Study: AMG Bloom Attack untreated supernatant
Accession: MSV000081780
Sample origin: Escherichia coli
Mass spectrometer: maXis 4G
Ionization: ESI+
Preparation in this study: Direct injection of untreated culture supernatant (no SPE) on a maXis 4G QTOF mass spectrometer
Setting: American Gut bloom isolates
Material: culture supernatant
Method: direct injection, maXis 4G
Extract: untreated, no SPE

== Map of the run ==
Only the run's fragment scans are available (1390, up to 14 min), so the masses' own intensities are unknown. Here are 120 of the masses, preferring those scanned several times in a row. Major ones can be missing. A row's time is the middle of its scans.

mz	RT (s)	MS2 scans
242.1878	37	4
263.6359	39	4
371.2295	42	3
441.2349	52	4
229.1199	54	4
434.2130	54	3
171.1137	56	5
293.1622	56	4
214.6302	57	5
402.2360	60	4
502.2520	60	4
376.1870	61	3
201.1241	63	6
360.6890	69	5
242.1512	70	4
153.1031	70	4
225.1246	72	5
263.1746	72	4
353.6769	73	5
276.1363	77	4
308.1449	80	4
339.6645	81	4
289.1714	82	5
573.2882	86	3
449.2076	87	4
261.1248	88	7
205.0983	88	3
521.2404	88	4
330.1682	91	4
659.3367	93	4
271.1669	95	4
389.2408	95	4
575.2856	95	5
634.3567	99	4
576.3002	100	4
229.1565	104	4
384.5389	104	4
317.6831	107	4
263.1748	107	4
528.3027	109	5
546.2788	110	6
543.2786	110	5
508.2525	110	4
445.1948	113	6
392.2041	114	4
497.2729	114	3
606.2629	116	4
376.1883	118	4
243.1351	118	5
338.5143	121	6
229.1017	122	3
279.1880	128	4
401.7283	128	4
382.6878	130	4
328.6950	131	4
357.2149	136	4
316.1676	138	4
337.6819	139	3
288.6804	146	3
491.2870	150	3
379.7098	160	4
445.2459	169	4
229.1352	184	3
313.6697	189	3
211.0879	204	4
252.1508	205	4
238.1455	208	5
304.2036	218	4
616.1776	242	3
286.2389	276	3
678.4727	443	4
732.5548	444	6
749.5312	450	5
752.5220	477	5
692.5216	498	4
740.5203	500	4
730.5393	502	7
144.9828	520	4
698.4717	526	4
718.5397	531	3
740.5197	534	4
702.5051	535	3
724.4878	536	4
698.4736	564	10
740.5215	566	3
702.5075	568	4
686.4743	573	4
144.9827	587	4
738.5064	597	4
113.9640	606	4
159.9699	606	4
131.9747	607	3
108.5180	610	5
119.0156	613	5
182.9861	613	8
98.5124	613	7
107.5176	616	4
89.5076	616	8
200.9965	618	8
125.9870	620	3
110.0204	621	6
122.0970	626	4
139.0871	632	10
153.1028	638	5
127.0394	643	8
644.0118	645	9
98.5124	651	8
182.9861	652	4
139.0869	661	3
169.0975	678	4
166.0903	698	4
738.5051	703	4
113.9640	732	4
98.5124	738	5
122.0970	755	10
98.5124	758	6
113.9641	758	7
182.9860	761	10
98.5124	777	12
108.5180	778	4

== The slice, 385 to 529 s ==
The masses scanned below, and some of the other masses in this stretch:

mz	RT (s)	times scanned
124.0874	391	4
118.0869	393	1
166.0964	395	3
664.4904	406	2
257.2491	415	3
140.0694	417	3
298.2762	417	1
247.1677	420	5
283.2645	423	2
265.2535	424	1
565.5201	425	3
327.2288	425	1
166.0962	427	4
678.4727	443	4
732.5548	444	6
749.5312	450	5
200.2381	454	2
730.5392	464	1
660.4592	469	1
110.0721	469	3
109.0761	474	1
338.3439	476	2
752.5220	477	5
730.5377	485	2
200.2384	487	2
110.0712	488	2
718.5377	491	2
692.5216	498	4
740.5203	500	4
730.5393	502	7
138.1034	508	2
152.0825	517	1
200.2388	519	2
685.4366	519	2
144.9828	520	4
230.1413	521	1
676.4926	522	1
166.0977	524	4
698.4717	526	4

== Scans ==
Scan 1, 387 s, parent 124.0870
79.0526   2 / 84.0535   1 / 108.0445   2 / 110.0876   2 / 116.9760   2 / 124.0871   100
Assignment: Tentative composition C6H10N3+.

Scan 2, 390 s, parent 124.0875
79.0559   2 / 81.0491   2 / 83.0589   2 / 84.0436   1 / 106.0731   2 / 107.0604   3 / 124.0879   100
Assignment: Ion formula C6H10N3+; adduct and structure open. This scan alone may not settle the call.

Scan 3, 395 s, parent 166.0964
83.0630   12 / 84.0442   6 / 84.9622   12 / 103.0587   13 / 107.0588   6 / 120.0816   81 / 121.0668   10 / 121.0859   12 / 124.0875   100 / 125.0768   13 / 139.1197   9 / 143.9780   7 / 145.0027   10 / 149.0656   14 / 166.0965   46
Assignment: Small ions: 120.0816 C8H10N+, 84.0442 C4H6NO+. Formula: undetermined. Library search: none.

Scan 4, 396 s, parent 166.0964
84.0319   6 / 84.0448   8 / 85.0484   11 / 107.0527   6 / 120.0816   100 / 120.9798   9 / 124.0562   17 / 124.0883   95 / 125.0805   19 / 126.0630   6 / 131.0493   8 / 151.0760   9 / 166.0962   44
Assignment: Small ions: 120.0816 C8H10N+, 84.0448 C4H6NO+. Formula: undetermined. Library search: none.

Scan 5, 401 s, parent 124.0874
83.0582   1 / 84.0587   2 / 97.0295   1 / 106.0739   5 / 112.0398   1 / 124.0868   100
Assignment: Ion formula C6H10N3+; adduct and structure open.

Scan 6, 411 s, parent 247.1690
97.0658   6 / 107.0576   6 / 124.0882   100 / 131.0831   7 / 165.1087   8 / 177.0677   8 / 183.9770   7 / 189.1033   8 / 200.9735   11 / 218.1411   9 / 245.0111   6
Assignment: Tentative composition C12H19N6+. This scan alone may not settle the call.

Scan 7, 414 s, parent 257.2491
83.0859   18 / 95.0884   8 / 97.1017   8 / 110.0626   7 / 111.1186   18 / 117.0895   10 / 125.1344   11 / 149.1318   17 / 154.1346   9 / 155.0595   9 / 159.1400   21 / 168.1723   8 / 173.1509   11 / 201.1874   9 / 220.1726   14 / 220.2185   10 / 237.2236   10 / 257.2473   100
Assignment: Tentative composition C16H33O2+.

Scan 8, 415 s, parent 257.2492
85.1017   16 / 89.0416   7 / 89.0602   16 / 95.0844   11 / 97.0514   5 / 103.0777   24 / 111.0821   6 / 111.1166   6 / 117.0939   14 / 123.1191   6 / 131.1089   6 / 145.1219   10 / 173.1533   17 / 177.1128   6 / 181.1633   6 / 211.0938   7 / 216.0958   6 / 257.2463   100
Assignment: Tentative composition C16H33O2+.

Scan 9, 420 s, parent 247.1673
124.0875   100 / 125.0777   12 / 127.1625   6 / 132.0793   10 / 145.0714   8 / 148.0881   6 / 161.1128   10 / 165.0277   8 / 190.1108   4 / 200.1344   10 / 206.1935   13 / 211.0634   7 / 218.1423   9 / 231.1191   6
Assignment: Ion formula C12H19N6+; adduct and structure open. This scan alone may not settle the call.
Peaks: 124.0875 = C6H10N3+

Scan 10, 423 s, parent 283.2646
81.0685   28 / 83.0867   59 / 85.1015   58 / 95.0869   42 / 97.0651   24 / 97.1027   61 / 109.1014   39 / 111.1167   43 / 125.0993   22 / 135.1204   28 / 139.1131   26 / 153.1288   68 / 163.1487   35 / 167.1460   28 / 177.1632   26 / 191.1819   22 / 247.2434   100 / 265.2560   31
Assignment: Ion formula C18H35O2+; adduct and structure open. This scan alone may not settle the call.

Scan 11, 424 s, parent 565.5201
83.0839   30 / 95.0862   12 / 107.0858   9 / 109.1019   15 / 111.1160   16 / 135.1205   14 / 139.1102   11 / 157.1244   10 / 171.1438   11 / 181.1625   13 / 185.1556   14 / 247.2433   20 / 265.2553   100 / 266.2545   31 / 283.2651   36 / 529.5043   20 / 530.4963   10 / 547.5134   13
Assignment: Tentative composition C36H69O4+. The call may need more than this one scan. Much of the strong signal is not assigned to this ion.

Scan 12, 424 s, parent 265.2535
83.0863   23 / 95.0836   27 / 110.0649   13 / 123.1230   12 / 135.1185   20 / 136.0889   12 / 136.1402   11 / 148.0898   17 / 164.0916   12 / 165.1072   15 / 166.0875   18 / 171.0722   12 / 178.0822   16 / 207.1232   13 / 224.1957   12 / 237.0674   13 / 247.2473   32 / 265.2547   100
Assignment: Tentative composition C18H33O+. Much of the strong signal is not assigned to this ion.

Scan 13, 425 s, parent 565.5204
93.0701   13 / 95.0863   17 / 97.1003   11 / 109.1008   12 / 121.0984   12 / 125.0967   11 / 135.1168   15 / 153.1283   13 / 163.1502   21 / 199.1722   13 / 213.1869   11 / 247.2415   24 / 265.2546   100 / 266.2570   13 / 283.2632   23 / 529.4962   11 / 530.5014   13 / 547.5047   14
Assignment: Neutral losses: 2 H2O to 529.4962. Small ions: 153.1283 C10H17O+, 135.1168 C10H15+, 125.0967 C8H13O+, 109.1008 C8H13+, 97.1003 C7H13+, 95.0863 C7H11+, 93.0701 C7H9+. Formula: undetermined. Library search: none.

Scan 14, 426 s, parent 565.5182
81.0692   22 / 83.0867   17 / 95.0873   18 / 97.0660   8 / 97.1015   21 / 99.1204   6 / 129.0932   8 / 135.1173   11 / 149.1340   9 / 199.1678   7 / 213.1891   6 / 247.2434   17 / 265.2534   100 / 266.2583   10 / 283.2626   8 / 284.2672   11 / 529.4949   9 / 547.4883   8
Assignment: Tentative composition C36H69O4+. The call may need more than this one scan.
Peaks: 81.0692 = C6H9+ | 97.1015 = C7H13+ | 135.1173 = C10H15+ | 247.2434 = C18H31+ | 265.2534 = C18H33O+ | 283.2626 = C18H35O2+ | 529.4949 = C36H65O2+ (2 H2O lost)

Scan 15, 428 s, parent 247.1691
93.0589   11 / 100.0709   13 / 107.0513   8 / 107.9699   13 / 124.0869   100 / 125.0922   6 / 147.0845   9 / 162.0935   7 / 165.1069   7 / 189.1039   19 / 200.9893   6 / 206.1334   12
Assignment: Tentative composition C16H23O2+. This scan alone may not settle the call.

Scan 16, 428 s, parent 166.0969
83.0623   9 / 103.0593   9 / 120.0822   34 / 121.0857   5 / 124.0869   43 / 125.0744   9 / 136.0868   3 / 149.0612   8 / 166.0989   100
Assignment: Tentative composition C8H12N3O+. This scan alone may not settle the call.

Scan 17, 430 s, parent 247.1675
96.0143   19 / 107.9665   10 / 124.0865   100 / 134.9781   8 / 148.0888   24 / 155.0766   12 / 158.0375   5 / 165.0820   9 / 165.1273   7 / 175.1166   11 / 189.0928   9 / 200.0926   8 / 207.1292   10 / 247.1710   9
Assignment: Ion formula C12H19N6+; adduct and structure open. This scan alone may not settle the call.
Peaks: 124.0865 = C6H10N3+

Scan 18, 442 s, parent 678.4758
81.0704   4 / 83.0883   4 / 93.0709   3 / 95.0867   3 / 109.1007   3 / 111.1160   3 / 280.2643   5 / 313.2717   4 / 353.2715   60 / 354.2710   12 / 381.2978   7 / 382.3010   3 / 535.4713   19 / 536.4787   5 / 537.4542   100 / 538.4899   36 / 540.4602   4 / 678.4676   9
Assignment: Likely the lipid PS O-29:1 (C35H68NO9P, [M+H]+). This scan alone may not settle the call.
Peaks: 81.0704 = C6H9+ | 280.2643 = C18H34NO+ | 381.2978 = C23H41O4+ | 535.4713 = C34H63O4+ | 537.4542 = C33H61O5+ | 678.4676 = C35H69NO9P+ (precursor)

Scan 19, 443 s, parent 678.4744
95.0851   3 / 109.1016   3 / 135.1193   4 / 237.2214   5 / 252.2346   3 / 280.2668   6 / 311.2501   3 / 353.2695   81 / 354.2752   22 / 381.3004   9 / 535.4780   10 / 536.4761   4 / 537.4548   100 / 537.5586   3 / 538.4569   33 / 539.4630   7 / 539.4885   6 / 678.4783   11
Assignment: Likely the lipid PS O-29:1 (C35H68NO9P, [M+H]+).
Peaks: 237.2214 = C16H29O+ | 353.2695 = C21H37O4+ | 381.3004 = C23H41O4+ | 537.4548 = C33H61O5+ | 678.4783 = C35H69NO9P+ (precursor)

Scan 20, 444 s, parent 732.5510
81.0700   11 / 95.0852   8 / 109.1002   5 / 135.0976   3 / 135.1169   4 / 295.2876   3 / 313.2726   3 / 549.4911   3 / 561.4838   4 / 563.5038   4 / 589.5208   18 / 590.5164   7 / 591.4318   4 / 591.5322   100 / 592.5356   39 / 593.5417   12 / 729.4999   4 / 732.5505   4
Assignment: Ion formula C40H79NO8P+; adduct and structure open.
Peaks: 81.0700 = C6H9+ | 95.0852 = C7H11+ | 109.1002 = C8H13+ | 563.5038 = C36H67O4+ | 589.5208 = C38H69O4+ | 590.5164 = C37H68NO4+ | 591.5322 = C38H71O4+ | 732.5505 = C40H79NO8P+ (precursor)

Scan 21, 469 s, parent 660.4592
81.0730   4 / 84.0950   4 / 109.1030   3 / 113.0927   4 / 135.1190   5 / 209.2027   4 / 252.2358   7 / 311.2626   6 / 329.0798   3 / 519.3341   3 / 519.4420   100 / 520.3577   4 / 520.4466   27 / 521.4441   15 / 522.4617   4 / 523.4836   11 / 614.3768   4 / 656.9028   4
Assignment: PE 30:2, C35H66NO8P, [M+H]+; phosphatidylethanolamine by its class-specific fragments. Only the total of carbons and double bonds is known.
Peaks: 519.4420 = C33H59O4+

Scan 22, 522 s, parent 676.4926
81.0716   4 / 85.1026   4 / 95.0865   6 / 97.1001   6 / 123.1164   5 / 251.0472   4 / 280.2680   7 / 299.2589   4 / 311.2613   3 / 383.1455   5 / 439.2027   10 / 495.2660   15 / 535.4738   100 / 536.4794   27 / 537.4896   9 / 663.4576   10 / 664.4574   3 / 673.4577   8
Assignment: Fragments are those of a phosphatidylethanolamine. Mass fits PE 31:1, C36H70NO8P, as [M+H]+. Sum composition; the individual chains are not resolved.
Peaks: 95.0865 = C7H11+ | 123.1164 = C9H15+ | 251.0472 = C12H12O4P+ | 535.4738 = C34H63O4+ | 537.4896 = C34H65O4+

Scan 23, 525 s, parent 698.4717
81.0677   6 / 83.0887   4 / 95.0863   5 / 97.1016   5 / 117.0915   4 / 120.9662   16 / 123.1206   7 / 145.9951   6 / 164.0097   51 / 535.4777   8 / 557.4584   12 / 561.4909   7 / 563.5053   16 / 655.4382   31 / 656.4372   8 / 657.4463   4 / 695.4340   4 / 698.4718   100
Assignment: Comes out with scan 22, and together they fit one molecule, C36H70NO8P, as [M+H]+ there and [M+Na]+ here. Likely the lipid PE 31:1 (C36H70NO8P, [M+Na]+). This scan alone may not settle the call.
Peaks: 95.0863 = C7H11+ | 97.1016 = C7H13+ | 117.0915 = C6H13O2+ | 698.4718 = C36H70NNaO8P+ (precursor)

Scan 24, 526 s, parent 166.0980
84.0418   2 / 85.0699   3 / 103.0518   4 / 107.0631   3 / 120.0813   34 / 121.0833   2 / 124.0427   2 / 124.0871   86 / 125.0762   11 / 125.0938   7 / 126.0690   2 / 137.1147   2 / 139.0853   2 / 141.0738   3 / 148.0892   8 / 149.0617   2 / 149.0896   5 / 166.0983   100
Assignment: C8H12N3O+; most likely C8H11N3O as [M+H]+. No structure assigned. This scan alone may not settle the call.
Peaks: 124.0871 = C6H10N3+ (C2H2O lost) | 166.0983 = C8H12N3O+ (precursor)
Possible structures for C8H11N3O [M+H]+ (probability): N-(2,5-dimethylpyrimidin-4-yl)acetamide, CC(=O)Nc1nc(C)ncc1C (in silico) 7% | N-(4,6-dimethylpyrimidin-2-yl)acetamide, CC(=O)Nc1nc(C)cc(C)n1 3% | none of these 90%

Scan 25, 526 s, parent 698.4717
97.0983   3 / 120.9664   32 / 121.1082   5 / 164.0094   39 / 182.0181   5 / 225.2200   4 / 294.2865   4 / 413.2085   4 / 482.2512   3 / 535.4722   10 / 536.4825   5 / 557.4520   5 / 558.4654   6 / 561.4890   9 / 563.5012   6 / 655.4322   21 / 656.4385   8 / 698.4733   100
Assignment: Comes out with scan 22, and together they fit one molecule, C36H70NO8P, as [M+H]+ there and [M+Na]+ here. Likely the lipid PE 31:1 (C36H70NO8P, [M+Na]+).
Peaks: 164.0094 = C2H8NNaO4P+ | 182.0181 = C2H10NNaO5P+ | 225.2200 = C15H29O+ | 413.2085 = C19H35NaO6P+ | 557.4520 = C34H62NaO4+ | 563.5012 = C34H68NaO4+ | 655.4322 = C34H65NaO8P+ (C2H5N lost) | 698.4733 = C36H70NNaO8P+ (precursor)

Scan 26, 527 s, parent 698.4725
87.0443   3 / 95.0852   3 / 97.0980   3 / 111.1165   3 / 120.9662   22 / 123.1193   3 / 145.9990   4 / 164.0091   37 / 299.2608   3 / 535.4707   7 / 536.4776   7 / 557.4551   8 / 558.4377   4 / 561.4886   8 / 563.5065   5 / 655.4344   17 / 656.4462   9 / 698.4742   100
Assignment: Comes out with scan 22, and the two masses fit one molecule, C36H70NO8P, as [M+H]+ there and [M+Na]+ here. That would make the ion C36H70NNaO8P+.
Peaks: 87.0443 = C4H7O2+ | 95.0852 = C7H11+ | 111.1165 = C8H15+ | 164.0091 = C2H8NNaO4P+ | 557.4551 = C34H62NaO4+ | 655.4344 = C34H65NaO8P+ (C2H5N lost) | 698.4742 = C36H70NNaO8P+ (precursor)

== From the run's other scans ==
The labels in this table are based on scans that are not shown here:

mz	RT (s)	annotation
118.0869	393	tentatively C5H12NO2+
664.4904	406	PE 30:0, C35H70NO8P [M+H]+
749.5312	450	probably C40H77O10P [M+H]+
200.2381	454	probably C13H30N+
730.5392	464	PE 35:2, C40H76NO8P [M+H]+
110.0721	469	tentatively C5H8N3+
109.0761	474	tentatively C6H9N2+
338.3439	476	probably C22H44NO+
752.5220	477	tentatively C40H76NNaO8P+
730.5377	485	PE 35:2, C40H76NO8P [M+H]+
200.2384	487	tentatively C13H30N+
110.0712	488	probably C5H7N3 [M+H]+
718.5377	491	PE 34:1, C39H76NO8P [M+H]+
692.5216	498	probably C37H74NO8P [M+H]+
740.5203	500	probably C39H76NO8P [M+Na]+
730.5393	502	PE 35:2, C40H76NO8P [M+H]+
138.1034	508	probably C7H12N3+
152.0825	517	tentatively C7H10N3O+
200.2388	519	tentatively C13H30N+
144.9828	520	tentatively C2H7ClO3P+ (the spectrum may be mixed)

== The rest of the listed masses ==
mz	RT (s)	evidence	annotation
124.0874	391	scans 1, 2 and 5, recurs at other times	tentatively C6H10N3+ (perhaps background, or a peak's tail)
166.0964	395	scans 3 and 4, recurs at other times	no label (perhaps background, or a peak's tail)
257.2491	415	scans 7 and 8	tentatively C16H33O2+
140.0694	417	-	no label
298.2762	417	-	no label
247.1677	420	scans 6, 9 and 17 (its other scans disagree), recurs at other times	tentatively C12H19N6+ (perhaps background, or a peak's tail)
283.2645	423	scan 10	probably C18H35O2+
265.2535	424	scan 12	tentatively C18H33O+ (the spectrum may be mixed)
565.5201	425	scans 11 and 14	tentatively C36H69O4+ (the spectrum may be mixed)
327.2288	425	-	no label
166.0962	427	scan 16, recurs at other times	tentatively C8H12N3O+ (perhaps background, or a peak's tail)
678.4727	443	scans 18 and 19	likely PS O-29:1, C35H68NO9P [M+H]+
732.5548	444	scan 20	C40H79NO8P+
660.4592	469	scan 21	PE 30:2, C35H66NO8P [M+H]+
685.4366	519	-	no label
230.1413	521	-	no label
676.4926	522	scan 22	PE 31:1, C36H70NO8P [M+H]+
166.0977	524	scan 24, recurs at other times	probably C8H11N3O [M+H]+ (perhaps background, or a peak's tail)
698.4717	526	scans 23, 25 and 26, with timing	probably [M+Na]+ of the molecule that gives 676.4926 (PE 31:1)

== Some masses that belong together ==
- At 522 s, 2 masses probably come from one molecule, PE 31:1 (C36H70NO8P): 676.4926 [M+H]+ and 698.4717 [M+Na]+.